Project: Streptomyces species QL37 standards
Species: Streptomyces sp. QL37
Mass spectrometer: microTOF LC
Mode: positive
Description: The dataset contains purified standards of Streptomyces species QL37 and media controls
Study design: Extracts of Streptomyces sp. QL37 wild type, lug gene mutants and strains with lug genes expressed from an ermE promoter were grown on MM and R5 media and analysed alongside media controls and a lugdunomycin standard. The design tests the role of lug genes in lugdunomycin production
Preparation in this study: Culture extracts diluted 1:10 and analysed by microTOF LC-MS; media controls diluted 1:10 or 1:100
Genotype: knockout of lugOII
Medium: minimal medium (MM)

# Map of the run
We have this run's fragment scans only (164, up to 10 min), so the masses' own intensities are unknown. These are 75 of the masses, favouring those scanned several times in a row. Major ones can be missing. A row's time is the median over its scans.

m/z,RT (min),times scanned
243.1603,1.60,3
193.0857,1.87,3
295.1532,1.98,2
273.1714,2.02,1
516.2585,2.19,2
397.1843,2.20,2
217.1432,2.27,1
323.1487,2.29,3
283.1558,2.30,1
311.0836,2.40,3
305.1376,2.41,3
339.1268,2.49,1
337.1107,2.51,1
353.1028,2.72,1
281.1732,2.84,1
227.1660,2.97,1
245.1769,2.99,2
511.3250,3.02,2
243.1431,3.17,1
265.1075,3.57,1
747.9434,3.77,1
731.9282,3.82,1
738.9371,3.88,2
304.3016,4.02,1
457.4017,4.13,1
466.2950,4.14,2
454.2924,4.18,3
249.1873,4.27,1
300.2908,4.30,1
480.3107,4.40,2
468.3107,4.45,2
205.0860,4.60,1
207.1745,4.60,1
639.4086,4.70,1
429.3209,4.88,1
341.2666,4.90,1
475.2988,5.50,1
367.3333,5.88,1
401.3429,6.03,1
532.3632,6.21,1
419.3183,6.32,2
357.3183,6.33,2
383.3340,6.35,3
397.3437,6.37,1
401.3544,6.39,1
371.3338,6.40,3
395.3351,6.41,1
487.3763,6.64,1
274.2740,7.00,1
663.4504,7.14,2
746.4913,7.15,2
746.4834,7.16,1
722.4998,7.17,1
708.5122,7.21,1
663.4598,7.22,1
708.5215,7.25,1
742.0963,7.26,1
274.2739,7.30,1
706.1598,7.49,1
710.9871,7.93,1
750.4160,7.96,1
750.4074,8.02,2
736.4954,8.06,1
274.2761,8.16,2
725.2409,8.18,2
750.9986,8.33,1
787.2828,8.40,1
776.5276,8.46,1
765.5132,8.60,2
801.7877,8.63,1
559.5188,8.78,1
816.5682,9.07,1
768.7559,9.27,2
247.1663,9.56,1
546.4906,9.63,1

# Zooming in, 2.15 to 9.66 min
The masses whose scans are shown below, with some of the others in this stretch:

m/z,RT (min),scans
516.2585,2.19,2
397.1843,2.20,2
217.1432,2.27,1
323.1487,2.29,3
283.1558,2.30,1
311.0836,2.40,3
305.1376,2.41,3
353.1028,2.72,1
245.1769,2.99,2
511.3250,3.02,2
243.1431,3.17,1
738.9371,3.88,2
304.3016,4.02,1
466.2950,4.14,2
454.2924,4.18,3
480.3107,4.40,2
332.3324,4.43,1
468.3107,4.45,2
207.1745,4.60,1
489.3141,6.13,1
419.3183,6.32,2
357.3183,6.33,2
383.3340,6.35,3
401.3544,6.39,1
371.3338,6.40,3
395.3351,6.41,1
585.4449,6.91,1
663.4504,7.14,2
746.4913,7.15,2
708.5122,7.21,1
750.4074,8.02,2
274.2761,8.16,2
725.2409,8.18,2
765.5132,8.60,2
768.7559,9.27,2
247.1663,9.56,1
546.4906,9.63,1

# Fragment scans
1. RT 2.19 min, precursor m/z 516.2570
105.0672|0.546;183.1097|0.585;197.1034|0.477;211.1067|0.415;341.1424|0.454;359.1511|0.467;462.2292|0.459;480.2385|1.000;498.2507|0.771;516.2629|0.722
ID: Unassigned.

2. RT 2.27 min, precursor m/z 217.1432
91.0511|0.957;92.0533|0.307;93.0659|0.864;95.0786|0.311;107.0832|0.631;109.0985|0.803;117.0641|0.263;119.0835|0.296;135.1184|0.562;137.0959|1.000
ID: No annotation.

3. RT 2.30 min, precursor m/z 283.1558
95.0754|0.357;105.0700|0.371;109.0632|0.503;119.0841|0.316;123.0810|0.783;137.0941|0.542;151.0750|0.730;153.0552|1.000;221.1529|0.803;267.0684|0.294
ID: Tentative composition C15H23O5+. (p = 0.88).
Peak formulas, by exact mass:
  105.0700 C8H9+ (C7H14O5 lost)
  109.0632 C7H9O+ (C8H14O4 lost)
  119.0841 C9H11+ (C6H12O5 lost)
  123.0810 C8H11O+ (C7H12O4 lost)
  151.0750 C9H11O2+ (C6H12O3 lost)
  153.0552 C8H9O3+ (C7H14O2 lost)
  221.1529 C14H21O2+ (CH2O3 lost)

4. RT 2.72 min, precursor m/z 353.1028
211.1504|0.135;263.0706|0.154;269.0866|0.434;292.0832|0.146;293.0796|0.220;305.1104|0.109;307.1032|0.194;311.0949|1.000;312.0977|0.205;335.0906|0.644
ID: C20H17O6+; most likely C20H16O6 as [M+H]+. No structure assigned. (p = 0.91).
Ranked candidates for C20H16O6 [M+H]+:
  COc1cccc2c1C(=O)c1c(O)cc3c(c1C2=O)C(=O)CC(C)(O)C3, p=46%
  CCC1(O)CC(=O)c2c(cc(O)c3c2C(=O)c2cccc(O)c2C3=O)C1, p=9%
  other, p=45%
Peak formulas, by exact mass:
  263.0706 C17H11O3+ (C3H6O3 lost)
  293.0796 C18H13O4+ (C2H4O2 lost)
  311.0949 C18H15O5+ (C2H2O lost)
  335.0906 C20H15O5+ (H2O lost)

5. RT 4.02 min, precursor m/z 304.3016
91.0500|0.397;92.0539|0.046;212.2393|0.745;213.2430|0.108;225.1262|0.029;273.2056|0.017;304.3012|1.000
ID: Benzododecinium, CCCCCCCCCCCC[N+](C)(C)Cc1ccccc1 or a close isomer (C21H38N, [M]+). (p = 0.97). Class: Benzene and substituted derivatives.
Peak formulas, by exact mass:
  212.2393 C14H30N+ (C7H8 lost)
  304.3012 C21H38N+ (precursor)

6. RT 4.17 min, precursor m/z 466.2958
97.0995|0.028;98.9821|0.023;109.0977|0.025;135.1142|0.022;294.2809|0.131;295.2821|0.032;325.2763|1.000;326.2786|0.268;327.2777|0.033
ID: lysophosphatidylethanolamine; LPE 17:1; C22H44NO7P; [M+H]+.
Peak formulas, by exact mass:
  294.2809 C19H36NO+ (C3H9O6P lost)
  325.2763 C20H37O3+ (C2H8NO4P lost)

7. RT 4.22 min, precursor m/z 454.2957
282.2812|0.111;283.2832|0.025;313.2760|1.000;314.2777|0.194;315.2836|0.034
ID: Level 3: LPE 16:0 | C21H44NO7P | [M+H]+.
Peak formulas, by exact mass:
  282.2812 C18H36NO+ (C3H9O6P lost)
  313.2760 C19H37O3+ (C2H8NO4P lost)

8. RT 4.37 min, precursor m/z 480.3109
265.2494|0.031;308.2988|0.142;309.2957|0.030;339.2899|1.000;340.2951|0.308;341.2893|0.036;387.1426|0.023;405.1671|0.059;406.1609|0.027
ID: LPE 18:1, C23H46NO7P, [M+H]+; lysophosphatidylethanolamine by its class-specific fragments. The chain is known only by its carbons and double bonds.
Peak formulas, by exact mass:
  339.2899 C21H39O3+ (C2H8NO4P lost)

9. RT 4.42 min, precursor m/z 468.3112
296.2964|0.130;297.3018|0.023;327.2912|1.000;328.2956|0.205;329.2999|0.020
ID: Level 3: LPE 17:0 | C22H46NO7P | [M+H]+. Branching and the place of the chain on the backbone are not determined.
Peak formulas, by exact mass:
  296.2964 C19H38NO+ (C3H9O6P lost)
  327.2912 C20H39O3+ (C2H8NO4P lost)

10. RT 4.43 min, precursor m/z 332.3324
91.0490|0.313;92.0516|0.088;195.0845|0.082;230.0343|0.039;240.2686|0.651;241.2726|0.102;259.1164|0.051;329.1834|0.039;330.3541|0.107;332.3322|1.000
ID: Tentative composition C23H42N+. A better scan would help confirm this.

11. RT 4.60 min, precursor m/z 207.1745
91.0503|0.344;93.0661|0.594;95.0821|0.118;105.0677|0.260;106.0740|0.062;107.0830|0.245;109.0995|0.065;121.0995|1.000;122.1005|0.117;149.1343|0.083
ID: Tentative composition C14H23O+. Some main peaks are unassigned, so the spectrum may be mixed.

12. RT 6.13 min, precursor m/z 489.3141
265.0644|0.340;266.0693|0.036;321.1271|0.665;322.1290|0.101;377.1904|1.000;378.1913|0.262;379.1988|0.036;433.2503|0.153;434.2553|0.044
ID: C29H46O4P+; most likely C29H45O4P as [M+H]+. No structure assigned. (p = 0.96). Class: Organic phosphoric acids and derivatives.
Peak formulas, by exact mass:
  321.1271 C17H22O4P+ (C12H24 lost)
  377.1904 C21H30O4P+ (C8H16 lost)
  433.2503 C25H38O4P+ (C4H8 lost)

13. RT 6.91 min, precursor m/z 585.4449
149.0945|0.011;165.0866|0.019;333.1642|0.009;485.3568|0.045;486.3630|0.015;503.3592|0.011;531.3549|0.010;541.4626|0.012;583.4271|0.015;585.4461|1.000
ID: Tentative composition C35H62NaO5+. This ion alone may not settle the call. (p = 0.73).
Peak formulas, by exact mass:
  165.0866 C8H14NaO2+
  333.1642 C17H26NaO5+
  485.3568 C29H50NaO4+ (C6H12O lost)
  541.4626 C34H62NaO3+ (CO2 lost)
  585.4461 C35H62NaO5+ (precursor)

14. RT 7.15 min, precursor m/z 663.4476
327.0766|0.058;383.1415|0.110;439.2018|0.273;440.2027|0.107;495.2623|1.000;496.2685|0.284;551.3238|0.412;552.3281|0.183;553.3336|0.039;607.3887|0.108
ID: [M+H]+ of C42H63O4P, probably Tris(2,4-di-tert-butylphenyl)phosphate, CC(C)(C)c1ccc(OP(=O)(Oc2ccc(C(C)(C)C)cc2C(C)(C)C)Oc2ccc(C(C)(C)C)cc2C(C)(C)C)c(C(C)(C)C)c1. (p = 0.84).
Ranked candidates for C42H63O4P [M+H]+:
  Tris(2,4-di-tert-butylphenyl)phosphate, CC(C)(C)c1ccc(OP(=O)(Oc2ccc(C(C)(C)C)cc2C(C)(C)C)Oc2ccc(C(C)(C)C)cc2C(C)(C)C)c(C(C)(C)C)c1, p=84%
  other, p=16%
Peak formulas, by exact mass:
  383.1415 C22H24O4P+
  439.2018 C26H32O4P+
  495.2623 C30H40O4P+ (C12H24 lost)
  551.3238 C34H48O4P+ (C8H16 lost)
  607.3887 C38H56O4P+ (C4H8 lost)

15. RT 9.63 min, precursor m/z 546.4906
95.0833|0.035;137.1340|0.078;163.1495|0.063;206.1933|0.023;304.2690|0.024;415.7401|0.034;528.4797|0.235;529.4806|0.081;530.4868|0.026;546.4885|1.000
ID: Tentative composition C35H64NO3+. (p = 0.76).
Peak formulas, by exact mass:
  137.1340 C10H17+
  163.1495 C12H19+
  528.4797 C35H62NO2+ (H2O lost)
  546.4885 C35H64NO3+ (precursor)

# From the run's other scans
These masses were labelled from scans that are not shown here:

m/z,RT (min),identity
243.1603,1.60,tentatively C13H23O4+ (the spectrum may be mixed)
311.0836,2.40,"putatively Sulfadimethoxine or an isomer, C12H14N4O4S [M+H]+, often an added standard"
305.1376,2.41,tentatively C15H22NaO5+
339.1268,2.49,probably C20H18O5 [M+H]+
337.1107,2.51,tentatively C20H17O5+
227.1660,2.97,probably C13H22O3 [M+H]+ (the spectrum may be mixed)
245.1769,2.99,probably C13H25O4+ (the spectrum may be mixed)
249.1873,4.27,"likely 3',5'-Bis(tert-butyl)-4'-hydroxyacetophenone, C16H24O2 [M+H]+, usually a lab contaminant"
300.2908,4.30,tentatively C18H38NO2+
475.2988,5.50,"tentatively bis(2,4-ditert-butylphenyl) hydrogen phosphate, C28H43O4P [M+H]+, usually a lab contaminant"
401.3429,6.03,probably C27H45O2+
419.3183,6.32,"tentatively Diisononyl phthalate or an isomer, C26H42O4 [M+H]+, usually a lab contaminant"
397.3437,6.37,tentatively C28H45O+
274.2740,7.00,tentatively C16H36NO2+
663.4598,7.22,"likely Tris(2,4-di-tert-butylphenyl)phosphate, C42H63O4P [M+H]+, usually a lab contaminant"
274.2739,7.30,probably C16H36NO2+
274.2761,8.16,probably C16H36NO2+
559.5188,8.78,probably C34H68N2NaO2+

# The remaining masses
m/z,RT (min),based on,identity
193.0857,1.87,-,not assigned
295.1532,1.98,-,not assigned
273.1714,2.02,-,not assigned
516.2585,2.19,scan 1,not assigned
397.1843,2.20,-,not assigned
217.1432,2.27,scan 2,not assigned
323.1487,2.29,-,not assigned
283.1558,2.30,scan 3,tentatively C15H23O5+
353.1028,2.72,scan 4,probably C20H16O6 [M+H]+
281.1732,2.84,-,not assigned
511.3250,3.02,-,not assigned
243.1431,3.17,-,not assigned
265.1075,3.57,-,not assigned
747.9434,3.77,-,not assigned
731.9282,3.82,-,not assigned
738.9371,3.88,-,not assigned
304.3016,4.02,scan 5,"Benzododecinium or an isomer, C21H38N [M]+, usually a lab contaminant"
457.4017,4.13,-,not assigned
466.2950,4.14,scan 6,"LPE 17:1, C22H44NO7P [M+H]+"
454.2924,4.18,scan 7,"LPE 16:0, C21H44NO7P [M+H]+"
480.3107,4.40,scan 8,"LPE 18:1, C23H46NO7P [M+H]+"
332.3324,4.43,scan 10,tentatively C23H42N+
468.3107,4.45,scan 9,"LPE 17:0, C22H46NO7P [M+H]+"
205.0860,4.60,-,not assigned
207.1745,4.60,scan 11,tentatively C14H23O+ (the spectrum may be mixed)
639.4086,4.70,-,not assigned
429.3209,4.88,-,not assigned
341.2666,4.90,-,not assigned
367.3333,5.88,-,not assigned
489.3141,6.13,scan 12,probably C29H45O4P [M+H]+
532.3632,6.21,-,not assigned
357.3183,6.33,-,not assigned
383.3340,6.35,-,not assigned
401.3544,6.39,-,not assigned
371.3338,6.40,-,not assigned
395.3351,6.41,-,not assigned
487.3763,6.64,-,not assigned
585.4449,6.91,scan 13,tentatively C35H62NaO5+
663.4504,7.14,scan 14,"likely Tris(2,4-di-tert-butylphenyl)phosphate, C42H63O4P [M+H]+, usually a lab contaminant"
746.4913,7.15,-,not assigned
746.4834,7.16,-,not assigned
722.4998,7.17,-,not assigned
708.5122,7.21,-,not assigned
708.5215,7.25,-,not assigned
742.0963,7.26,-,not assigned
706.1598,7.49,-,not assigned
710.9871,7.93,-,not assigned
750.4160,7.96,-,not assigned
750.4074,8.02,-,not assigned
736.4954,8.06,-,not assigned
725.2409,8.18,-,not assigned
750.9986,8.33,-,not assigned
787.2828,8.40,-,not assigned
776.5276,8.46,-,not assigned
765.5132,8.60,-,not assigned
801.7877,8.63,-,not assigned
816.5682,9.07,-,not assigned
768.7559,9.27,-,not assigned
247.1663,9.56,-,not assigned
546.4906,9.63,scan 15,tentatively C35H64NO3+